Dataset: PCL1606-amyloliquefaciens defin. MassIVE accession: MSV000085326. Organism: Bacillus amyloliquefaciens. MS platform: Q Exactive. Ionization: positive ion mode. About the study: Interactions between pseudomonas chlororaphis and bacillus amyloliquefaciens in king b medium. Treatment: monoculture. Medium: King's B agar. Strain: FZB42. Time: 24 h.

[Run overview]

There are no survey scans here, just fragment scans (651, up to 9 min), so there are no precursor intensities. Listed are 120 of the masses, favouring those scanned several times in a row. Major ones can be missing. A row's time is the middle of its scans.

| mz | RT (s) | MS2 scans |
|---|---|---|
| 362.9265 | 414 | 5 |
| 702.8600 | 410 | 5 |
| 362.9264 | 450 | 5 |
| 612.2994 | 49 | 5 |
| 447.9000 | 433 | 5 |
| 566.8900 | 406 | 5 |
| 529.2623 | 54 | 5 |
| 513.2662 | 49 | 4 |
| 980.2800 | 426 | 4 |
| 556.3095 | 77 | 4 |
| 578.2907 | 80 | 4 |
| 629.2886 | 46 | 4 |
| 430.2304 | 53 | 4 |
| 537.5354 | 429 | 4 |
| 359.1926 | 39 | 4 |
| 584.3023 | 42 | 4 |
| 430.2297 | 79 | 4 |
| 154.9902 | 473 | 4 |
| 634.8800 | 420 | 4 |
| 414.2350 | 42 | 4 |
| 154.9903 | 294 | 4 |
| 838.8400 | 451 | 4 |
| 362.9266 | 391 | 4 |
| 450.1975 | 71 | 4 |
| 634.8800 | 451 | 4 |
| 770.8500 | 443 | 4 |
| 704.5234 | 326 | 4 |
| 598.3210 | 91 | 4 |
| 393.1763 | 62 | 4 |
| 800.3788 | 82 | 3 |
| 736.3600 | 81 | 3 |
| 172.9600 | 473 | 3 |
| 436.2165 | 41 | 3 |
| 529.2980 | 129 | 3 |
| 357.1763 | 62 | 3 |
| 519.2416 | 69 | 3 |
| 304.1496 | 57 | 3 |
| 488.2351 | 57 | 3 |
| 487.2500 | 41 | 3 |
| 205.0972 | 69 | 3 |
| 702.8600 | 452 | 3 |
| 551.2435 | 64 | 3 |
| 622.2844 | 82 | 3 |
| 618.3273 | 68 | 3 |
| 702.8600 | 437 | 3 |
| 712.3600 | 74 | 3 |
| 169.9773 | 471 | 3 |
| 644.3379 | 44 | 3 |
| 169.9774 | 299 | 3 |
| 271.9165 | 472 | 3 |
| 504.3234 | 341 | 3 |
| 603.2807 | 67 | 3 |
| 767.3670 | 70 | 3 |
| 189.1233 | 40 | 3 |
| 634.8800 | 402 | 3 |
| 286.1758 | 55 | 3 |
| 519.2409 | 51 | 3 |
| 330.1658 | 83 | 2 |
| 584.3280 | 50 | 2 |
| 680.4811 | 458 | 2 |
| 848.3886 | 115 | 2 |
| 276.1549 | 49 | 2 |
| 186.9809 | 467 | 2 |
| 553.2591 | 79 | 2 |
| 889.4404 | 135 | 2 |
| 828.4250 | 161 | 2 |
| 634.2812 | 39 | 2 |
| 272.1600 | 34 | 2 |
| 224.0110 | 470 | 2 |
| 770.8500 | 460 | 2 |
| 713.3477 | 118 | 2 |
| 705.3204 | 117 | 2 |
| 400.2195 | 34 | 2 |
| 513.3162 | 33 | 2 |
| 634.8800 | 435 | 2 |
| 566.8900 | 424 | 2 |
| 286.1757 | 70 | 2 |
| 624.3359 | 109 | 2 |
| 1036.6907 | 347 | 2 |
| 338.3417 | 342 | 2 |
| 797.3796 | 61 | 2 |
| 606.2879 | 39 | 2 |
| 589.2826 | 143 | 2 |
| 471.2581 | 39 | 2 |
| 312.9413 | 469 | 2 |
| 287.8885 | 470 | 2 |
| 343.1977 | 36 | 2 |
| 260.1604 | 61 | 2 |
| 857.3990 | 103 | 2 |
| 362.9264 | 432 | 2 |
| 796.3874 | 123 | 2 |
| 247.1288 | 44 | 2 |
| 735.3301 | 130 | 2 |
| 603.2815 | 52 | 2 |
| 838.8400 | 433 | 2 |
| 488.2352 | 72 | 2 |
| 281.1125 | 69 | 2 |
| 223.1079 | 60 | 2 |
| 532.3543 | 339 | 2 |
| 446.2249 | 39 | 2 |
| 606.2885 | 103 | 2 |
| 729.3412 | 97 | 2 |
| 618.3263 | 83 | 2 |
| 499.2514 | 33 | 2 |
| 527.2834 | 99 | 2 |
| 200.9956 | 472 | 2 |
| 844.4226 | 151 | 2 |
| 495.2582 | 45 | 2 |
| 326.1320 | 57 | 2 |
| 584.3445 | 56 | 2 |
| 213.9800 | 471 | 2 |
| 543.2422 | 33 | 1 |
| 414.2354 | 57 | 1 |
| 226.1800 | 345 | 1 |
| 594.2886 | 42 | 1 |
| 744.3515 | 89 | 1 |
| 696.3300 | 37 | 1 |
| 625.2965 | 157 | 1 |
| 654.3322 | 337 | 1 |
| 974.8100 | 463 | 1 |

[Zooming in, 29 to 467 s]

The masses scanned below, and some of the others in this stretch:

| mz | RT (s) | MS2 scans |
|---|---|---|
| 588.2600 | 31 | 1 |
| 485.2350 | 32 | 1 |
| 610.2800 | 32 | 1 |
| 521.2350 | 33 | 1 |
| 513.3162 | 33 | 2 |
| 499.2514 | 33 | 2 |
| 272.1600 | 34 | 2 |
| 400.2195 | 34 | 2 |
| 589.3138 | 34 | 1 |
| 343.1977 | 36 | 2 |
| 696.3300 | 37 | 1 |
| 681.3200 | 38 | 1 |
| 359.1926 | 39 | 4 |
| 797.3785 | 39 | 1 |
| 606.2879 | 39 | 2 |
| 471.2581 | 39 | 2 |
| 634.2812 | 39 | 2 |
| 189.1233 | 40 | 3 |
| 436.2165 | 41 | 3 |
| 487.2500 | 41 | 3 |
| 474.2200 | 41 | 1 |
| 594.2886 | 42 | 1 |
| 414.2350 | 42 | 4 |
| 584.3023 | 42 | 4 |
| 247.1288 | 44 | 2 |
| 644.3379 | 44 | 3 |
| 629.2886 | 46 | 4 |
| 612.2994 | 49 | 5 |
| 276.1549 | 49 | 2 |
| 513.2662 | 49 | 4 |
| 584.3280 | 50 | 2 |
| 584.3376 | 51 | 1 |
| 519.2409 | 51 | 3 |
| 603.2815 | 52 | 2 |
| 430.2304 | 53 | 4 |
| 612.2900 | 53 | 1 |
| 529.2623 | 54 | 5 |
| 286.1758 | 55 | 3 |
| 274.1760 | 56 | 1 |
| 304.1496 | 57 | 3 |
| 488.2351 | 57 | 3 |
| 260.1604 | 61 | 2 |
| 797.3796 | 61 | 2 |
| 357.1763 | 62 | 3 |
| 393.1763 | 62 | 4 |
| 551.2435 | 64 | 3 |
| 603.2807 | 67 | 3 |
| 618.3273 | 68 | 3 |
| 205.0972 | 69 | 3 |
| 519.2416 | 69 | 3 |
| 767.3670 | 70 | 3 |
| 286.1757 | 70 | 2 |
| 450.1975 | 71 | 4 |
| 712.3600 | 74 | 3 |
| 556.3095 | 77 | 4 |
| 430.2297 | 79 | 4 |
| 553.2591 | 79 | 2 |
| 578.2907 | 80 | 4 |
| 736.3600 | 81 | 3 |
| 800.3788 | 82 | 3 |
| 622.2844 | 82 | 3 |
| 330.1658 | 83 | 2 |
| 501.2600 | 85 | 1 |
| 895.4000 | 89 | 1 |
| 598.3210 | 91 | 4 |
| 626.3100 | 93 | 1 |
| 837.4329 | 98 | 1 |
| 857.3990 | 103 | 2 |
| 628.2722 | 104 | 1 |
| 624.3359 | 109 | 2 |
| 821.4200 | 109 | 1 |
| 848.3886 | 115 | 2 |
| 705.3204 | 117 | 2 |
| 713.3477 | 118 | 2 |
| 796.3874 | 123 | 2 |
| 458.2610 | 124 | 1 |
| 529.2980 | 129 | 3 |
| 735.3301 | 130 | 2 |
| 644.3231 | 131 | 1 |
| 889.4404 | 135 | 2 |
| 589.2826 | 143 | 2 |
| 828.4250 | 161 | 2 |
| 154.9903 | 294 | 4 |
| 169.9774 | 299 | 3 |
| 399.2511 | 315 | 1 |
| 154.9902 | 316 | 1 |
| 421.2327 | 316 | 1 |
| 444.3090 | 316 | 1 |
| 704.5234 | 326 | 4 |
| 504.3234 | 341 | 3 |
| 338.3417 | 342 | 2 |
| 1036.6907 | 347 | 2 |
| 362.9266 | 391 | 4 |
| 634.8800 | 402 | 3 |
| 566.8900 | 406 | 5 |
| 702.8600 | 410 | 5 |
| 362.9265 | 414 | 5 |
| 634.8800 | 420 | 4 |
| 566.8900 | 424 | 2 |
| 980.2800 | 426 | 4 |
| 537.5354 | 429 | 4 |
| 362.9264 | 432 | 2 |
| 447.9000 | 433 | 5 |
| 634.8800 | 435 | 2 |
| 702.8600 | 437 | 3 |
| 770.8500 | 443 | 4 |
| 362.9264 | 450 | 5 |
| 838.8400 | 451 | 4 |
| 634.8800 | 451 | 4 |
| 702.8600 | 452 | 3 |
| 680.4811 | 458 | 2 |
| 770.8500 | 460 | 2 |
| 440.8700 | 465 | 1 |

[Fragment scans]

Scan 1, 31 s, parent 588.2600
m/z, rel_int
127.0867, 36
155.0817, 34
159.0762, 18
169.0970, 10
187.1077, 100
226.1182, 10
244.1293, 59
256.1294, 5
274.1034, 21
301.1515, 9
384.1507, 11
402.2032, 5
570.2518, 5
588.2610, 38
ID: By mass alone: 169.0970 C8H13N2O2+, 159.0762 C6H11N2O3+, 155.0817 C7H11N2O2+, 127.0867 C6H11N2O+. No confident formula. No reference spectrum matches.

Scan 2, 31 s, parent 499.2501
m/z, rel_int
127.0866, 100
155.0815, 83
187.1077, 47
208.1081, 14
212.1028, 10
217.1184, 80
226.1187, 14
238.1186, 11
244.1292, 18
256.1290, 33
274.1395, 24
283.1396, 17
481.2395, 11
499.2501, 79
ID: Ion C21H35N6O8+, likely [M+H]+ of C21H34N6O8; structure open. Class: Polypeptides. This scan alone may not settle the call.
Peak formulas, by exact mass: 499.2501: precursor | 481.2395: C21H33N6O7+ loss of H2O | 274.1395: C11H20N3O5+ | 256.1290: C11H18N3O4+ | 244.1292: C10H18N3O4+ | 238.1186: C11H16N3O3+ | 226.1187: C10H16N3O3+ | 217.1184: C9H17N2O4+ | 212.1028: C9H14N3O3+ | 208.1081: C10H14N3O2+ | 187.1077: C8H15N2O3+ | 155.0815: C7H11N2O2+ | 127.0866: C6H11N2O+

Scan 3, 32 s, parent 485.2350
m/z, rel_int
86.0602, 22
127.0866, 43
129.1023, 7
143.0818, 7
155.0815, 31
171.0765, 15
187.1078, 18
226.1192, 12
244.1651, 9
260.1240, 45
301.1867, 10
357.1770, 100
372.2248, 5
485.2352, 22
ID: Ion C20H33N6O8+, likely [M+H]+ of C20H32N6O8; structure open.
Peak formulas, by exact mass: 485.2352: precursor | 372.2248: C16H30N5O5+ | 357.1770: C15H25N4O6+ | 301.1867: C13H25N4O4+ | 260.1240: C10H18N3O5+ | 244.1651: C11H22N3O3+ | 226.1192: C10H16N3O3+ | 187.1078: C8H15N2O3+ | 171.0765: C7H11N2O3+ | 155.0815: C7H11N2O2+ | 143.0818: C6H11N2O2+ | 129.1023: C6H13N2O+ | 127.0866: C6H11N2O+ | 86.0602: C4H8NO+

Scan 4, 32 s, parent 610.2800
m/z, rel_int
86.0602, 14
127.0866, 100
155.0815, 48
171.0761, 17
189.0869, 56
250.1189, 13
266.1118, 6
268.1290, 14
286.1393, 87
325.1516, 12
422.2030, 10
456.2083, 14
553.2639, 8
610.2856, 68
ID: Tentatively NCC(=O)N1CCCC1C(=O)N1CC(O)CC1C(=O)NCC(=O)N1CCCC1C(=O)N1CC(O)CC1C(=O)NCC(=O)O or a related isomer (C26H39N7O10, [M+H]+).
Peak formulas, by exact mass: 610.2856: precursor | 456.2083: C19H30N5O8+ | 325.1516: C14H21N4O5+ | 286.1393: C12H20N3O5+ | 268.1290: C12H18N3O4+ | 250.1189: C12H16N3O3+ | 189.0869: C7H13N2O4+ | 171.0761: C7H11N2O3+ | 155.0815: C7H11N2O2+ | 127.0866: C6H11N2O+ | 86.0602: C4H8NO+

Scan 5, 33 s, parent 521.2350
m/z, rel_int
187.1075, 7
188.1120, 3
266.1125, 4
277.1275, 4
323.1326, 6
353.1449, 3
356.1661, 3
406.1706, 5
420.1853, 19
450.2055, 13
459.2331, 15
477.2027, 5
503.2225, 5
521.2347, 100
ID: Comes out with scan 2, and the two masses fit one molecule, C21H34N6O8, as [M+H]+ there and [M+Na]+ here. The ion is then C21H34N6NaO8+.
Peak formulas, by exact mass: 521.2347: precursor | 503.2225: C21H32N6NaO7+ loss of H2O | 459.2331: C20H32N6NaO5+ loss of CH2O3 | 420.1853: C17H27N5NaO6+ | 353.1449: C15H21N4O6+ | 323.1326: C12H20N4NaO5+ | 187.1075: C8H15N2O3+

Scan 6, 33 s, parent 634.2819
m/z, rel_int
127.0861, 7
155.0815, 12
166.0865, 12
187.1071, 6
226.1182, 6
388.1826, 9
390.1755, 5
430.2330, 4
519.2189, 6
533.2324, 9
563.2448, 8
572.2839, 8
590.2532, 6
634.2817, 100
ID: Ion C26H41N7NaO10+, likely [M+Na]+ of C26H41N7O10; structure open. Another ion of the same compound would help confirm this.
Peak formulas, by exact mass: 634.2817: precursor | 590.2532: C24H37N7NaO9+ loss of C2H4O | 533.2324: C22H34N6NaO8+ | 388.1826: C15H26N5O7+ | 226.1182: C10H16N3O3+ | 187.1071: C8H15N2O3+ | 166.0865: C9H12NO2+ | 155.0815: C7H11N2O2+ | 127.0861: C6H11N2O+

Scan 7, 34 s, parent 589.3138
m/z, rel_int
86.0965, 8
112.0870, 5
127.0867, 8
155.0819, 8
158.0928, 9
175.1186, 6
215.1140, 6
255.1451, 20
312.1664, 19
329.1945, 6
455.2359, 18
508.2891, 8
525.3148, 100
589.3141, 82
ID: Best ion formula, uncertain: C24H45N8O7S+.
Peak formulas, by exact mass: 589.3141: precursor | 525.3148: C23H41N8O6+ loss of CH4OS | 455.2359: C18H31N8O6+ | 312.1664: C13H22N5O4+ | 255.1451: C11H19N4O3+ | 215.1140: C8H15N4O3+ | 175.1186: C6H15N4O2+ | 158.0928: C6H12N3O2+ | 155.0819: C7H11N2O2+ | 127.0867: C6H11N2O+ | 112.0870: C5H10N3+ | 86.0965: C5H12N+

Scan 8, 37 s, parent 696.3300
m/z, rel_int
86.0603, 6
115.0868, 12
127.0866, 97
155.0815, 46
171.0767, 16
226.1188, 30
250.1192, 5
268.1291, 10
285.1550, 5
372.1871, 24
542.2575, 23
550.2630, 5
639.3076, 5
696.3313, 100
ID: Ion C29H46N9O11+, likely [M+H]+ of C29H45N9O11; structure open.
Candidates for C29H45N9O11 [M+H]+, with the chance of each: CC(NC(=O)CNC(=O)C(CCC(N)=O)NC(=O)C1CCCN1C(=O)CNC(=O)C1CC(O)CN1C(=O)C1CCCN1C(=O)CN)C(=O)O (in silico): 0.21 | other: 0.79
Peak formulas, by exact mass: 696.3313: precursor | 639.3076: C27H43N8O10+ loss of C2H3NO | 268.1291: C12H18N3O4+ | 250.1192: C12H16N3O3+ | 226.1188: C10H16N3O3+ | 171.0767: C7H11N2O3+ | 155.0815: C7H11N2O2+ | 127.0866: C6H11N2O+ | 115.0868: C5H11N2O+ | 86.0603: C4H8NO+

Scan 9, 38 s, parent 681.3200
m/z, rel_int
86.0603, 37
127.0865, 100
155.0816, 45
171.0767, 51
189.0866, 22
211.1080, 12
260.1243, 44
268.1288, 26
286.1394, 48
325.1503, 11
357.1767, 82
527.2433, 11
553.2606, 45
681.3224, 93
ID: Ion C29H45N8O11+, likely [M+H]+ of C29H44N8O11; structure open.
Peak formulas, by exact mass: 681.3224: precursor | 553.2606: C24H37N6O9+ | 527.2433: C17H35N8O11+ | 286.1394: C12H20N3O5+ | 268.1288: C12H18N3O4+ | 260.1243: C10H18N3O5+ | 211.1080: C10H15N2O3+ | 189.0866: C7H13N2O4+ | 171.0767: C7H11N2O3+ | 155.0816: C7H11N2O2+ | 127.0865: C6H11N2O+ | 86.0603: C4H8NO+

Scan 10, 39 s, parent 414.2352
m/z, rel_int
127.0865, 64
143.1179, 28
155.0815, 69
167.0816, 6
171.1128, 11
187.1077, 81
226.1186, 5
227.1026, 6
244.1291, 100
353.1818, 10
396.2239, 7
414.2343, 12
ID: Likely CC(N)C(=O)NC(C(=O)NCC(=O)N1CCCC1C(=O)NC(C)C(=O)O)C(C)C or a close isomer (C18H31N5O6, [M+H]+).
Peak formulas, by exact mass: 414.2343: precursor | 396.2239: C18H30N5O5+ loss of H2O | 353.1818: C16H25N4O5+ loss of C2H7NO | 244.1291: C10H18N3O4+ | 227.1026: C10H15N2O4+ | 226.1186: C10H16N3O3+ | 187.1077: C8H15N2O3+ | 171.1128: C8H15N2O2+ | 167.0816: C8H11N2O2+ | 155.0815: C7H11N2O2+ | 143.1179: C7H15N2O+ | 127.0865: C6H11N2O+

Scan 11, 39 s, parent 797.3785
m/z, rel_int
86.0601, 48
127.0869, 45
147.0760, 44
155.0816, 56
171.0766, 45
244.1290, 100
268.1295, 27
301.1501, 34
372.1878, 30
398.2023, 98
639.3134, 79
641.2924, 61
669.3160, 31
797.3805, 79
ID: Ion C33H53N10O13+, likely [M+H]+ of C33H52N10O13; structure open.
Peak formulas, by exact mass: 797.3805: precursor | 669.3160: C23H45N10O13+ | 244.1290: C10H18N3O4+ | 171.0766: C7H11N2O3+ | 155.0816: C7H11N2O2+ | 147.0760: C5H11N2O3+ | 127.0869: C6H11N2O+ | 86.0601: C4H8NO+

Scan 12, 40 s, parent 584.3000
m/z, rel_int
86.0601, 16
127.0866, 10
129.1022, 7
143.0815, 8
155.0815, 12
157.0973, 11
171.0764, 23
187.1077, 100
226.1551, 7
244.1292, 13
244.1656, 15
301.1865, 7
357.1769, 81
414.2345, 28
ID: By mass alone: 171.0764 C7H11N2O3+, 157.0973 C7H13N2O2+, 155.0815 C7H11N2O2+, 143.0815 C6H11N2O2+, 129.1022 C6H13N2O+, 127.0866 C6H11N2O+, 86.0601 C4H8NO+. No confident formula. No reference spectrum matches.

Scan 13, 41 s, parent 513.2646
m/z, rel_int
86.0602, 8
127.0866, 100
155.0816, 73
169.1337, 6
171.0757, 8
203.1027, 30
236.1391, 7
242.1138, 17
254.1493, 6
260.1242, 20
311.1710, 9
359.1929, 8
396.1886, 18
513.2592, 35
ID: Likely CC(C)C(NC(=O)C1CCCN1C(=O)CN)C(=O)NCC(=O)N1CCCC1C(=O)NC(CO)C(=O)O or a close isomer (C22H36N6O8, [M+H]+).
Peak formulas, by exact mass: 396.1886: C17H26N5O6+ | 359.1929: C15H27N4O6+ | 260.1242: C10H18N3O5+ | 254.1493: C12H20N3O3+ | 242.1138: C10H16N3O4+ | 236.1391: C12H18N3O2+ | 203.1027: C8H15N2O4+ | 171.0757: C7H11N2O3+ | 169.1337: C9H17N2O+ | 155.0816: C7H11N2O2+ | 127.0866: C6H11N2O+ | 86.0602: C4H8NO+

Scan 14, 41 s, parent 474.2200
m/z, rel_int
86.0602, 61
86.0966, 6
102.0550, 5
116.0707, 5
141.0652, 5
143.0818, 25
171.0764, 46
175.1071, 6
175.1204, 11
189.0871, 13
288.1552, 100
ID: Ion C19H32N5O9+, likely [M+H]+ of C19H31N5O9; structure open. This scan alone may not settle the call.
Candidates for C19H31N5O9 [M+H]+, with the chance of each: CC(C)C(NC(=O)CNC(=O)C1CC(O)CN1C(=O)C(CCC(=O)O)NC(=O)CN)C(=O)O (in silico): 0.15 | other: 0.85
Peak formulas, by exact mass: 288.1552: C12H22N3O5+ | 189.0871: C7H13N2O4+ | 175.1071: C7H15N2O3+ | 171.0764: C7H11N2O3+ | 143.0818: C6H11N2O2+ | 141.0652: C6H9N2O2+ | 116.0707: C5H10NO2+ | 102.0550: C4H8NO2+ | 86.0966: C5H12N+ | 86.0602: C4H8NO+

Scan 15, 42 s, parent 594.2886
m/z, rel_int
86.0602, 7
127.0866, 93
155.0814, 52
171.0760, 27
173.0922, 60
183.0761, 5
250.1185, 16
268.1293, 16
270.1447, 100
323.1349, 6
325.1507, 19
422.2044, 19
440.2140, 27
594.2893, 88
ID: Tentatively NCC(=O)N1CCCC1C(=O)N1CC(O)CC1C(=O)NCC(=O)N1CCCC1C(=O)N1CC(O)CC1C(=O)NCC=O or a related isomer (C26H39N7O9, [M+H]+).
Peak formulas, by exact mass: 594.2893: precursor | 440.2140: C19H30N5O7+ | 422.2044: C19H28N5O6+ | 270.1447: C12H20N3O4+ | 268.1293: C12H18N3O4+ | 250.1185: C12H16N3O3+ | 183.0761: C8H11N2O3+ | 173.0922: C7H13N2O3+ | 171.0760: C7H11N2O3+ | 155.0814: C7H11N2O2+ | 127.0866: C6H11N2O+ | 86.0602: C4H8NO+

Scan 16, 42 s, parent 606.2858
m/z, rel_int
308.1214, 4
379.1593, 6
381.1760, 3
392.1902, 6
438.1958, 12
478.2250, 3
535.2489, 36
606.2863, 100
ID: Best ion formula, uncertain: C25H41N7NaO9+.
Peak formulas, by exact mass: 606.2863: precursor | 379.1593: C15H24N4NaO6+

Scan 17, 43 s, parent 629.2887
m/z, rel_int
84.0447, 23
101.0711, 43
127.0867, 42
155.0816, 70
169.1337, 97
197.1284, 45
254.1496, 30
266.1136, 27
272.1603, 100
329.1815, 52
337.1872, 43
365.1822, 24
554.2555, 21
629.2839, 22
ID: Ion C25H41N8O11+, likely [M+H]+ of C25H40N8O11; structure open.
Candidates for C25H40N8O11 [M+H]+, with the chance of each: CC(C)C(NC(=O)C1CCCN1C(=O)CNC(=O)C(CCC(N)=O)NC(=O)C(CC(=O)O)NC(=O)CN)C(=O)NCC(=O)O (in silico): 0.17 | other: 0.83
Peak formulas, by exact mass: 629.2839: precursor | 554.2555: C23H36N7O9+ loss of C2H5NO2 | 272.1603: C12H22N3O4+ | 266.1136: C12H16N3O4+ | 254.1496: C12H20N3O3+ | 197.1284: C10H17N2O2+ | 169.1337: C9H17N2O+ | 155.0816: C7H11N2O2+ | 127.0867: C6H11N2O+ | 101.0711: C4H9N2O+ | 84.0447: C4H6NO+

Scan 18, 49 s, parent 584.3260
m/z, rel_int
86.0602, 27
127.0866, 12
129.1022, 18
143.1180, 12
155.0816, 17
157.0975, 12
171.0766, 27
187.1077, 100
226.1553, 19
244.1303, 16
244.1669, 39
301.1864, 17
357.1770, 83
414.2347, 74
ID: By mass alone: 171.0766 C7H11N2O3+, 157.0975 C7H13N2O2+, 155.0816 C7H11N2O2+, 143.1180 C7H15N2O+, 129.1022 C6H13N2O+, 127.0866 C6H11N2O+, 86.0602 C4H8NO+. No confident formula. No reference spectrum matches.

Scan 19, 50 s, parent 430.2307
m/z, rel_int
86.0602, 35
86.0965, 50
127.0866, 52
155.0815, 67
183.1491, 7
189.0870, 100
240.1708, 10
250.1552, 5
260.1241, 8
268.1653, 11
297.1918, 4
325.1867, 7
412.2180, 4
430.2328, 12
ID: Ion C18H32N5O7+, likely [M+H]+ of C18H31N5O7; structure open.
Candidates for C18H31N5O7 [M+H]+, with the chance of each: CC(C)CC(NC(=O)C1CCCN1C(=O)CN)C(=O)NCC(=O)NC(CO)C(=O)O: 0.07 | CCC(C)C(NC(=O)C1CCCN1C(=O)CN)C(=O)NCC(=O)NC(CO)C(=O)O: 0.04 | other: 0.89
Peak formulas, by exact mass: 430.2328: precursor | 412.2180: C18H30N5O6+ loss of H2O | 325.1867: C15H25N4O4+ | 268.1653: C13H22N3O3+ | 260.1241: C10H18N3O5+ | 250.1552: C13H20N3O2+ | 240.1708: C12H22N3O2+ | 189.0870: C7H13N2O4+ | 183.1491: C10H19N2O+ | 155.0815: C7H11N2O2+ | 127.0866: C6H11N2O+ | 86.0965: C5H12N+ | 86.0602: C4H8NO+

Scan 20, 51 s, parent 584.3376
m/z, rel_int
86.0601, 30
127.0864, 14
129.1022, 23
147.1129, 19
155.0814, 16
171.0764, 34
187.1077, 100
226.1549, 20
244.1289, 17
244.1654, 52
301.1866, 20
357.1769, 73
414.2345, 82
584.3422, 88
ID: By mass alone: 171.0764 C7H11N2O3+, 155.0814 C7H11N2O2+, 147.1129 C6H15N2O2+, 129.1022 C6H13N2O+, 127.0864 C6H11N2O+, 86.0601 C4H8NO+. Tentative formulas, best first: C29H50N3O7S+ 0.09. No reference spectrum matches.

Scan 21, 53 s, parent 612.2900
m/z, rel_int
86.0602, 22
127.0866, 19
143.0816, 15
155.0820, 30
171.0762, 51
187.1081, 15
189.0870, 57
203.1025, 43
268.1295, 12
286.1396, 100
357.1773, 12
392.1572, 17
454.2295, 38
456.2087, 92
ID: By mass alone: 171.0762 C7H11N2O3+, 155.0820 C7H11N2O2+, 143.0816 C6H11N2O2+, 127.0866 C6H11N2O+, 86.0602 C4H8NO+. No confident formula. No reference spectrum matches.

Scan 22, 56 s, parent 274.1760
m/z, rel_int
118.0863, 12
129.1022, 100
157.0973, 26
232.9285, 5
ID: Tentatively Gly-Val-Val, CC(C)C(NC(=O)C(NC(=O)CN)C(C)C)C(=O)O or a related isomer (C12H23N3O4, [M+H]+).
Peak formulas, by exact mass: 157.0973: C7H13N2O2+ | 129.1022: C6H13N2O+ | 118.0863: C5H12NO2+

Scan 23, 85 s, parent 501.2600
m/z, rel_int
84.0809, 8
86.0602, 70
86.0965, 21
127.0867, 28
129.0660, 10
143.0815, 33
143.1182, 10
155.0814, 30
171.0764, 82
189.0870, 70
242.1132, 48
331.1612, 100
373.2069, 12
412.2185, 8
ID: By mass alone: 171.0764 C7H11N2O3+, 155.0814 C7H11N2O2+, 143.1182 C7H15N2O+, 143.0815 C6H11N2O2+, 129.0660 C5H9N2O2+, 127.0867 C6H11N2O+, 86.0965 C5H12N+, 86.0602 C4H8NO+, 84.0809 C5H10N+. Commonly read as 86.0965 (leucine or isoleucine immonium), though other structures fit. No confident formula. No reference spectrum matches.

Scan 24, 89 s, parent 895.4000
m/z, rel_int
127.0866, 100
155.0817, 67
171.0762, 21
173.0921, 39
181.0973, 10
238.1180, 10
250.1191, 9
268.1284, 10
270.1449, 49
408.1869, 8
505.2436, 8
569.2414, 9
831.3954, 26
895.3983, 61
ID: Tentatively CSCCC(NC(=O)C1CCCN1C(=O)CNC(=O)C1CC(O)CN1C(=O)C1CCCN1C(=O)CNC(=O)C1CC(O)CN1C(=O)C1CCCN1C(=O)CN)C(=O)NCC(=O)O or a related isomer (C38H58N10O13S, [M+H]+).
Peak formulas, by exact mass: 895.3983: precursor | 238.1180: C11H16N3O3+ | 173.0921: C7H13N2O3+ | 171.0762: C7H11N2O3+ | 155.0817: C7H11N2O2+ | 127.0866: C6H11N2O+

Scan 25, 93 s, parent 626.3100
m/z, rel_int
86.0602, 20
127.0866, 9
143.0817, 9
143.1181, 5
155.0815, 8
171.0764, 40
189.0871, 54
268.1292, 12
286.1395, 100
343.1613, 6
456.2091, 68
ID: By mass alone: 171.0764 C7H11N2O3+, 155.0815 C7H11N2O2+, 143.1181 C7H15N2O+, 143.0817 C6H11N2O2+, 127.0866 C6H11N2O+, 86.0602 C4H8NO+. No confident formula. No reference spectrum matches.

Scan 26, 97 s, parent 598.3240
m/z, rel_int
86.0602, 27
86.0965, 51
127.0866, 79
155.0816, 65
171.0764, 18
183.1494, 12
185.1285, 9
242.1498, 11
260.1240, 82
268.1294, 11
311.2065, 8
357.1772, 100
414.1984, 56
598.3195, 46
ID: By mass alone: 171.0764 C7H11N2O3+, 155.0816 C7H11N2O2+, 127.0866 C6H11N2O+, 86.0965 C5H12N+, 86.0602 C4H8NO+. Commonly read as 86.0965 (leucine or isoleucine immonium), though other structures fit. Tentative formulas, best first: C31H44N5O7+ 0.31. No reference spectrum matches.

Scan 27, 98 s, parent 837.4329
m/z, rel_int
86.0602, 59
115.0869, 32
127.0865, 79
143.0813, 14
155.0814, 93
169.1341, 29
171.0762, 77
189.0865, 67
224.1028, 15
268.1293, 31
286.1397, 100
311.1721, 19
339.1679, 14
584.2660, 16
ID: By mass alone: 171.0762 C7H11N2O3+, 169.1341 C9H17N2O+, 155.0814 C7H11N2O2+, 143.0813 C6H11N2O2+, 127.0865 C6H11N2O+, 115.0869 C5H11N2O+, 86.0602 C4H8NO+. No confident formula. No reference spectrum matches.

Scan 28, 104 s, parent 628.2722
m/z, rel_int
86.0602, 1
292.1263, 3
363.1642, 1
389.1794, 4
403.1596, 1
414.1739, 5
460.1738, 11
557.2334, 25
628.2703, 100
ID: Best ion formula, uncertain: C27H39N7NaO9+.
Candidates for C27H39N7O9 [M+Na]+, with the chance of each: CC(NC(=O)C1CCCN1C(=O)CNC(=O)C1CCCN1C(=O)C1CCCN1C(=O)CNC(=O)C1CCC(=O)N1)C(=O)O (in silico): 0.16 | other: 0.84
Peak formulas, by exact mass: 628.2703: precursor | 86.0602: C4H8NO+

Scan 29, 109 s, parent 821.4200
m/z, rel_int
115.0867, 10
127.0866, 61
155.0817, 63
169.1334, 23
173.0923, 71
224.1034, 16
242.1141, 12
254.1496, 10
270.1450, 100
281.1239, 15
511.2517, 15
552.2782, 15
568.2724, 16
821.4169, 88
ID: Best ion formula, uncertain: C36H57N10O12+.
Peak formulas, by exact mass: 821.4169: precursor | 568.2724: C24H38N7O9+ | 270.1450: C12H20N3O4+ | 254.1496: C12H20N3O3+ | 224.1034: C10H14N3O3+ | 173.0923: C7H13N2O3+ | 169.1334: C9H17N2O+ | 155.0817: C7H11N2O2+ | 127.0866: C6H11N2O+ | 115.0867: C5H11N2O+

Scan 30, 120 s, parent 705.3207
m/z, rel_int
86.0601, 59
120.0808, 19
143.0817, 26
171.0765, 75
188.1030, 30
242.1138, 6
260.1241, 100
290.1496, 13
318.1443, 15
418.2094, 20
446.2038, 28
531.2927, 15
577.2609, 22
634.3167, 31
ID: Ion C31H45N8O11+, likely [M+H]+ of C31H44N8O11; structure open.
Peak formulas, by exact mass: 577.2609: C26H37N6O9+ | 418.2094: C20H28N5O5+ | 318.1443: C16H20N3O4+ | 290.1496: C15H20N3O3+ | 260.1241: C10H18N3O5+ | 242.1138: C10H16N3O4+ | 188.1030: C7H14N3O3+ | 171.0765: C7H11N2O3+ | 143.0817: C6H11N2O2+ | 120.0808: C8H10N+ | 86.0601: C4H8NO+

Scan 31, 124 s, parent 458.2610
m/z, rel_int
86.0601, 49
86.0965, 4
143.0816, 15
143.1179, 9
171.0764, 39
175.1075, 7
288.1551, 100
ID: Ion C20H36N5O7+, likely [M+H]+ of C20H35N5O7; structure open.
Peak formulas, by exact mass: 288.1551: C12H22N3O5+ | 175.1075: C7H15N2O3+ | 171.0764: C7H11N2O3+ | 143.1179: C7H15N2O+ | 143.0816: C6H11N2O2+ | 86.0965: C5H12N+ | 86.0601: C4H8NO+

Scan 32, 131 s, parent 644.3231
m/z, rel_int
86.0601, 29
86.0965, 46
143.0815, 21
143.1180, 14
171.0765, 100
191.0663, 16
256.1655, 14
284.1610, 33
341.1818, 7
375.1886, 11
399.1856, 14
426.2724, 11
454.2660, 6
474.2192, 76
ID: Ion C27H46N7O11+, likely [M+H]+ of C27H45N7O11; structure open.
Peak formulas, by exact mass: 474.2192: C19H32N5O9+ | 399.1856: C16H31O11+ | 375.1886: C15H27N4O7+ | 256.1655: C12H22N3O3+ | 191.0663: C6H11N2O5+ | 171.0765: C7H11N2O3+ | 143.1180: C7H15N2O+ | 143.0815: C6H11N2O2+ | 86.0965: C5H12N+ | 86.0601: C4H8NO+

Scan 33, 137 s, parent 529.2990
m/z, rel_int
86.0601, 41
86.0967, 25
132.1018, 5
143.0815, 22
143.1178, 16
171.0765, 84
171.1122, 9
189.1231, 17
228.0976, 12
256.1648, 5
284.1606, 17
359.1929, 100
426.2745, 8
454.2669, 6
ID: Ion C23H41N6O8+, likely [M+H]+ of C23H40N6O8; structure open.
Peak formulas, by exact mass: 454.2669: C21H36N5O6+ loss of C2H5NO2 | 359.1929: C15H27N4O6+ | 284.1606: C13H22N3O4+ | 256.1648: C12H22N3O3+ | 228.0976: C9H14N3O4+ | 189.1231: C8H17N2O3+ | 171.1122: C8H15N2O2+ | 171.0765: C7H11N2O3+ | 143.1178: C7H15N2O+ | 143.0815: C6H11N2O2+ | 132.1018: C6H14NO2+ | 86.0967: C5H12N+ | 86.0601: C4H8NO+

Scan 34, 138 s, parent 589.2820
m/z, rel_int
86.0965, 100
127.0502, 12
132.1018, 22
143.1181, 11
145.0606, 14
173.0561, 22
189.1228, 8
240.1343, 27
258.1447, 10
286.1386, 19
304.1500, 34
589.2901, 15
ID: Ion C24H41N6O11+, likely [M+H]+ of C24H40N6O11; structure open.
Peak formulas, by exact mass: 304.1500: C12H22N3O6+ | 258.1447: C11H20N3O4+ | 240.1343: C11H18N3O3+ | 189.1228: C8H17N2O3+ | 145.0606: C5H9N2O3+ | 143.1181: C7H15N2O+ | 132.1018: C6H14NO2+ | 127.0502: C5H7N2O2+ | 86.0965: C5H12N+

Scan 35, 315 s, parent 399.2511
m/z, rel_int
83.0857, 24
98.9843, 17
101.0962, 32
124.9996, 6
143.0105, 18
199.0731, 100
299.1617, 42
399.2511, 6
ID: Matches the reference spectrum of Tri(butoxyethyl)phosphate. Formula C18H39O7P, ion [M+H]+, structure CCCCOCCOP(=O)(OCCOCCCC)OCCOCCCC.
Peak formulas, by exact mass: 399.2511: precursor | 299.1617: C12H28O6P+ | 199.0731: C6H16O5P+ | 143.0105: C2H8O5P+ | 124.9996: C2H6O4P+ | 101.0962: C6H13O+ | 98.9843: H4O4P+ | 83.0857: C6H11+

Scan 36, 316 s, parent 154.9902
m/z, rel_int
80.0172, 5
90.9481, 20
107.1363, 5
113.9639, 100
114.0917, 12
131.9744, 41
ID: Likely inorganic or metal-containing ion.

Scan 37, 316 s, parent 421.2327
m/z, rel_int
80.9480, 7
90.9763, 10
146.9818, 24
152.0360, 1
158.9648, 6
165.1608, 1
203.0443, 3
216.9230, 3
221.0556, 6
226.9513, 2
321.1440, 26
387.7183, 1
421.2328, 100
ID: Appears at about the same time as scan 35, and the two masses fit one molecule, C18H39O7P, as [M+H]+ there and [M+Na]+ here. [M+Na]+ of C18H39O7P, probably Tri(butoxyethyl)phosphate, CCCCOCCOP(=O)(OCCOCCCC)OCCOCCCC.
Candidates for C18H39O7P [M+Na]+, with the chance of each: Tri(butoxyethyl)phosphate, CCCCOCCOP(=O)(OCCOCCCC)OCCOCCCC: 0.88 | other: 0.12
Peak formulas, by exact mass: 421.2328: precursor | 321.1440: C12H27NaO6P+ | 221.0556: C6H15NaO5P+ | 203.0443: C6H13NaO4P+ | 146.9818: C2H5NaO4P+

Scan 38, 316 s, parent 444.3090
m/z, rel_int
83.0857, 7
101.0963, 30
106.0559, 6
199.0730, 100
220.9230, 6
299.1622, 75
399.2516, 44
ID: Ion C20H47NO7P+, likely [M+NH4]+ of C20H43O7P; structure open.
Peak formulas, by exact mass: 399.2516: C18H40O7P+ loss of C2H7N | 299.1622: C12H28O6P+ | 199.0730: C6H16O5P+ | 101.0963: C6H13O+ | 83.0857: C6H11+

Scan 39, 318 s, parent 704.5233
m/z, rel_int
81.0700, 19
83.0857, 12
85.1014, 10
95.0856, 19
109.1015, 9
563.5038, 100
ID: Lipid: PE 33:1 (C38H74NO8P, [M+H]+).
Peak formulas, by exact mass: 563.5038: C36H67O4+ | 109.1015: C8H13+ | 95.0856: C7H11+ | 85.1014: C6H13+ | 83.0857: C6H11+ | 81.0700: C6H9+

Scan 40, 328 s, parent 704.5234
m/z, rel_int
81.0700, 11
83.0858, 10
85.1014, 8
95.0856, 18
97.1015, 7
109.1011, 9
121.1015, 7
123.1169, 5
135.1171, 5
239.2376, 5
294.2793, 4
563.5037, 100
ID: PE 33:1, C38H74NO8P, [M+H]+; phosphatidylethanolamine by its class-specific fragments.
Peak formulas, by exact mass: 563.5037: C36H67O4+ | 294.2793: C19H36NO+ | 239.2376: C16H31O+ | 135.1171: C10H15+ | 123.1169: C9H15+ | 121.1015: C9H13+ | 109.1011: C8H13+ | 97.1015: C7H13+ | 95.0856: C7H11+ | 85.1014: C6H13+ | 83.0858: C6H11+ | 81.0700: C6H9+

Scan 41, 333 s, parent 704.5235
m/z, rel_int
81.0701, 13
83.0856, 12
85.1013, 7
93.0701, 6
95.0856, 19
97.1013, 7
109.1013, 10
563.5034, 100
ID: Lipid: PE 33:1 (C38H74NO8P, [M+H]+).
Peak formulas, by exact mass: 563.5034: C36H67O4+ | 109.1013: C8H13+ | 97.1013: C7H13+ | 95.0856: C7H11+ | 93.0701: C7H9+ | 85.1013: C6H13+ | 83.0856: C6H11+ | 81.0701: C6H9+

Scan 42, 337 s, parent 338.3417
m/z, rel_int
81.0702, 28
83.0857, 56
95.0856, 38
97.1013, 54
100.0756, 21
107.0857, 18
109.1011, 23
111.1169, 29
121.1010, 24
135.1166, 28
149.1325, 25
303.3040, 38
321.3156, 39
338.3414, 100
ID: The ion is C22H44NO+. Class: Fatty Acyls.
Peak formulas, by exact mass: 338.3414: precursor | 321.3156: C22H41O+ loss of NH3 | 303.3040: C22H39+ loss of H2O + NH3 | 149.1325: C11H17+ | 135.1166: C10H15+ | 121.1010: C9H13+ | 111.1169: C8H15+ | 109.1011: C8H13+ | 107.0857: C8H11+ | 100.0756: C5H10NO+ | 97.1013: C7H13+ | 95.0856: C7H11+ | 83.0857: C6H11+ | 81.0702: C6H9+

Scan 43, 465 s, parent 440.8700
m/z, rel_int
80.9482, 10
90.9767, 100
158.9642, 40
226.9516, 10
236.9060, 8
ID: Likely inorganic or metal-containing ion.

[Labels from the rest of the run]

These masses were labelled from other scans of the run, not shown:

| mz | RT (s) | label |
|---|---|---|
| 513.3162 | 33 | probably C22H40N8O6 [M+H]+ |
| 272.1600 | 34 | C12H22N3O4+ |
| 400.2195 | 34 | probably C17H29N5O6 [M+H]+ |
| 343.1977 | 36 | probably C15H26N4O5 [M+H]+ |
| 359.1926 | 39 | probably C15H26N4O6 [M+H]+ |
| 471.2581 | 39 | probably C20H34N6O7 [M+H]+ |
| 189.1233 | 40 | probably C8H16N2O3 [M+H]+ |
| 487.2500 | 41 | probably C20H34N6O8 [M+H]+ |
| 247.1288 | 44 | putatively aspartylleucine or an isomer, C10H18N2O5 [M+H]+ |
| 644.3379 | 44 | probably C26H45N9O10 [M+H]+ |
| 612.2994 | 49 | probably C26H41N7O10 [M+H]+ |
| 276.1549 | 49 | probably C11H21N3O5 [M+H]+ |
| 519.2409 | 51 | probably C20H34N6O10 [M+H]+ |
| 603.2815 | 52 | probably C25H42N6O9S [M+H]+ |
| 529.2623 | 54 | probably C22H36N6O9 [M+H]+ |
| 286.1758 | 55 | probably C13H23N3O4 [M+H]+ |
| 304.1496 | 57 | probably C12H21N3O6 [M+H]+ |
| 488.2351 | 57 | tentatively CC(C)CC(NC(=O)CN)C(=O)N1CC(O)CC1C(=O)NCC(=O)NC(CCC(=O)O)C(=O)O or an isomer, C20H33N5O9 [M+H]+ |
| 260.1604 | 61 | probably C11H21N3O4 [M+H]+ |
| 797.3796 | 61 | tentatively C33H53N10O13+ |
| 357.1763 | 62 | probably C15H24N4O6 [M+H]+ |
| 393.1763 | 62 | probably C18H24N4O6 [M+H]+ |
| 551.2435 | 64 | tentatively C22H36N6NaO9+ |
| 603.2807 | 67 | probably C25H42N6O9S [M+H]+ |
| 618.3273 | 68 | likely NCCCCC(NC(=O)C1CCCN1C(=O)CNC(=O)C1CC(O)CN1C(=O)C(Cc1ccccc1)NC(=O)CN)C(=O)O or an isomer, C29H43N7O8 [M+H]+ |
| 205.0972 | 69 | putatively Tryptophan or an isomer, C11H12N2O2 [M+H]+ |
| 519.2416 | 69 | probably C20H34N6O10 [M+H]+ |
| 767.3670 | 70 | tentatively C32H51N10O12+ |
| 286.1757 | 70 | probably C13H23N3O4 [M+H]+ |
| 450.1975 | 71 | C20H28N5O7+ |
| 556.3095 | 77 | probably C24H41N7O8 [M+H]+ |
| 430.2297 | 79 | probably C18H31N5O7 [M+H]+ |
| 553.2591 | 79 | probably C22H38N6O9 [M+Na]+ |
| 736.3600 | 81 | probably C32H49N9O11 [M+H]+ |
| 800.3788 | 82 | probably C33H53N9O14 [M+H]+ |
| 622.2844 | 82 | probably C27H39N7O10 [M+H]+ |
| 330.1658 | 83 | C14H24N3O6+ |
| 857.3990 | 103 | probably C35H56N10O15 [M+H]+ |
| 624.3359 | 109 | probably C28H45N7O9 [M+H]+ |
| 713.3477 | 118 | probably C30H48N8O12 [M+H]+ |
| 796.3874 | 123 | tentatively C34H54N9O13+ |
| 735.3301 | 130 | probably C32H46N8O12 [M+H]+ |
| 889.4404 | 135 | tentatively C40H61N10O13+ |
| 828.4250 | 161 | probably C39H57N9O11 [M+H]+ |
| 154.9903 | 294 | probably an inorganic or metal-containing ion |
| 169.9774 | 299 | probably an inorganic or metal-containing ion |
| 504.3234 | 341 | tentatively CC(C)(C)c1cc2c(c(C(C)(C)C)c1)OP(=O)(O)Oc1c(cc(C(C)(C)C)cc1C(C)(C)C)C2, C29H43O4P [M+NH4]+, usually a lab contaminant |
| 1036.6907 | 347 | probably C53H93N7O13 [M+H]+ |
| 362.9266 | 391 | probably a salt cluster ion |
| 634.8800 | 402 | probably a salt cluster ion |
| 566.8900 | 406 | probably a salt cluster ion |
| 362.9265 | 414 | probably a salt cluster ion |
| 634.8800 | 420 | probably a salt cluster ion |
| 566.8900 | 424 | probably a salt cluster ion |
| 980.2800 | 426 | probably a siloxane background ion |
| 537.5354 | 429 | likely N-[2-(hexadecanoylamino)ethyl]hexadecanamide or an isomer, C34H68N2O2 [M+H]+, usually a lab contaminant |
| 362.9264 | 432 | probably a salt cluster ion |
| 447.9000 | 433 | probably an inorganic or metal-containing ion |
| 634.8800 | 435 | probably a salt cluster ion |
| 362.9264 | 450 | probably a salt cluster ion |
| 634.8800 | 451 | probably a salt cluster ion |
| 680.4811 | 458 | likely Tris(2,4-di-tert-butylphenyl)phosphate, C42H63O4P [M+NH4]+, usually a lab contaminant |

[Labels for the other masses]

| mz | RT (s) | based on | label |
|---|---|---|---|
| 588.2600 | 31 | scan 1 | unlabelled |
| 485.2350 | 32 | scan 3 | probably C20H32N6O8 [M+H]+ |
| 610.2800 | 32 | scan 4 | tentatively NCC(=O)N1CCCC1C(=O)N1CC(O)CC1C(=O)NCC(=O)N1CCCC1C(=O)N1CC(O)CC1C(=O)NCC(=O)O or an isomer, C26H39N7O10 [M+H]+ |
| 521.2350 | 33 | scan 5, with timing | probably [M+Na]+ of the molecule that gives 499.2514 (C21H34N6O8) |
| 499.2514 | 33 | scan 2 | probably C21H34N6O8 [M+H]+ |
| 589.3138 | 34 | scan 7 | tentatively C24H45N8O7S+ |
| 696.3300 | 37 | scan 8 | probably C29H45N9O11 [M+H]+ |
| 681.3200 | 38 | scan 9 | probably C29H44N8O11 [M+H]+ |
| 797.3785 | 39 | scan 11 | probably C33H52N10O13 [M+H]+ |
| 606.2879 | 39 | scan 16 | tentatively C25H41N7NaO9+ |
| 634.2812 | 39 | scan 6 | probably C26H41N7O10 [M+Na]+ |
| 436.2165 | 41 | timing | probably [M+Na]+ of the molecule that gives 414.2350 (C18H31N5O6) |
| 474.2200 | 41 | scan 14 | probably C19H31N5O9 [M+H]+ |
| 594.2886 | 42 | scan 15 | tentatively NCC(=O)N1CCCC1C(=O)N1CC(O)CC1C(=O)NCC(=O)N1CCCC1C(=O)N1CC(O)CC1C(=O)NCC=O or an isomer, C26H39N7O9 [M+H]+ |
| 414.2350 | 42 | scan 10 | likely CC(N)C(=O)NC(C(=O)NCC(=O)N1CCCC1C(=O)NC(C)C(=O)O)C(C)C or an isomer, C18H31N5O6 [M+H]+ |
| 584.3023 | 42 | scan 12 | unlabelled |
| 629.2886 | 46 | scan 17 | probably C25H40N8O11 [M+H]+ |
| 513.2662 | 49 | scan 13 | likely CC(C)C(NC(=O)C1CCCN1C(=O)CN)C(=O)NCC(=O)N1CCCC1C(=O)NC(CO)C(=O)O or an isomer, C22H36N6O8 [M+H]+ |
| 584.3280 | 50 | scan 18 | unlabelled |
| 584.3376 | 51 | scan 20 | unlabelled |
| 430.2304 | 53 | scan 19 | probably C18H31N5O7 [M+H]+ |
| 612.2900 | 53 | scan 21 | unlabelled |
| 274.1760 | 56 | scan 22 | tentatively Gly-Val-Val or an isomer, C12H23N3O4 [M+H]+ |
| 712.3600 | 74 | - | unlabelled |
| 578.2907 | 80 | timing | probably [M+Na]+ of the molecule that gives 556.3095 (C24H41N7O8) |
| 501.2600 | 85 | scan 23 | unlabelled |
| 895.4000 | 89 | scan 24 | tentatively CSCCC(NC(=O)C1CCCN1C(=O)CNC(=O)C1CC(O)CN1C(=O)C1CCCN1C(=O)CNC(=O)C1CC(O)CN1C(=O)C1CCCN1C(=O)CN)C(=O)NCC(=O)O or an isomer, C38H58N10O13S [M+H]+ |
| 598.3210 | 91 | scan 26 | unlabelled |
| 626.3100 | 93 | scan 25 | unlabelled |
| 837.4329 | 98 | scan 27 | unlabelled |
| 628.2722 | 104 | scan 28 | tentatively C27H39N7NaO9+ |
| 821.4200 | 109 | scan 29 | tentatively C36H57N10O12+ |
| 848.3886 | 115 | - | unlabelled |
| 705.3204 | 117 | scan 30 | probably C31H44N8O11 [M+H]+ |
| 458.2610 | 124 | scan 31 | probably C20H35N5O7 [M+H]+ |
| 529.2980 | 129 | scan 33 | probably C23H40N6O8 [M+H]+ |
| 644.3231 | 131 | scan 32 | probably C27H45N7O11 [M+H]+ |
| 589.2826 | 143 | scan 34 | probably C24H40N6O11 [M+H]+ |
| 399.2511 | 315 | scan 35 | putatively Tri(butoxyethyl)phosphate, C18H39O7P [M+H]+, usually a lab contaminant |
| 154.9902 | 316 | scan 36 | probably an inorganic or metal-containing ion |
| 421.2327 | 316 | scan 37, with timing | probably [M+Na]+ of the molecule that gives 399.2511 (putatively Tri(butoxyethyl)phosphate), usually a lab contaminant |
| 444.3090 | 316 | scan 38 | probably C20H43O7P [M+NH4]+ |
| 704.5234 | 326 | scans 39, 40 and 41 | PE 33:1, C38H74NO8P [M+H]+ |
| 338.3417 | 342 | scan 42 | C22H44NO+ |
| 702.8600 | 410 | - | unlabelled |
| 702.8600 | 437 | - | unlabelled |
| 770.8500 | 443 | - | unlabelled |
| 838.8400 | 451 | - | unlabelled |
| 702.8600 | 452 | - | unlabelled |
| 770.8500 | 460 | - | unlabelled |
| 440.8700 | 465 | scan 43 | probably an inorganic or metal-containing ion |

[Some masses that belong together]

- At 33 s, 2 masses probably come from one molecule, C21H34N6O8: 499.2514 [M+H]+ and 521.2350 [M+Na]+.
- At 42 s, 2 masses probably come from one molecule, likely CC(N)C(=O)NC(C(=O)NCC(=O)N1CCCC1C(=O)NC(C)C(=O)O)C(C)C or an isomer (C18H31N5O6): 414.2350 [M+H]+ and 436.2165 [M+Na]+.
- At 77 s, 2 masses probably come from one molecule, C24H41N7O8: 556.3095 [M+H]+ and 578.2907 [M+Na]+.
- At 315 s, 2 masses probably come from one molecule, putatively Tri(butoxyethyl)phosphate (C18H39O7P), usually a lab contaminant: 399.2511 [M+H]+ and 421.2327 [M+Na]+.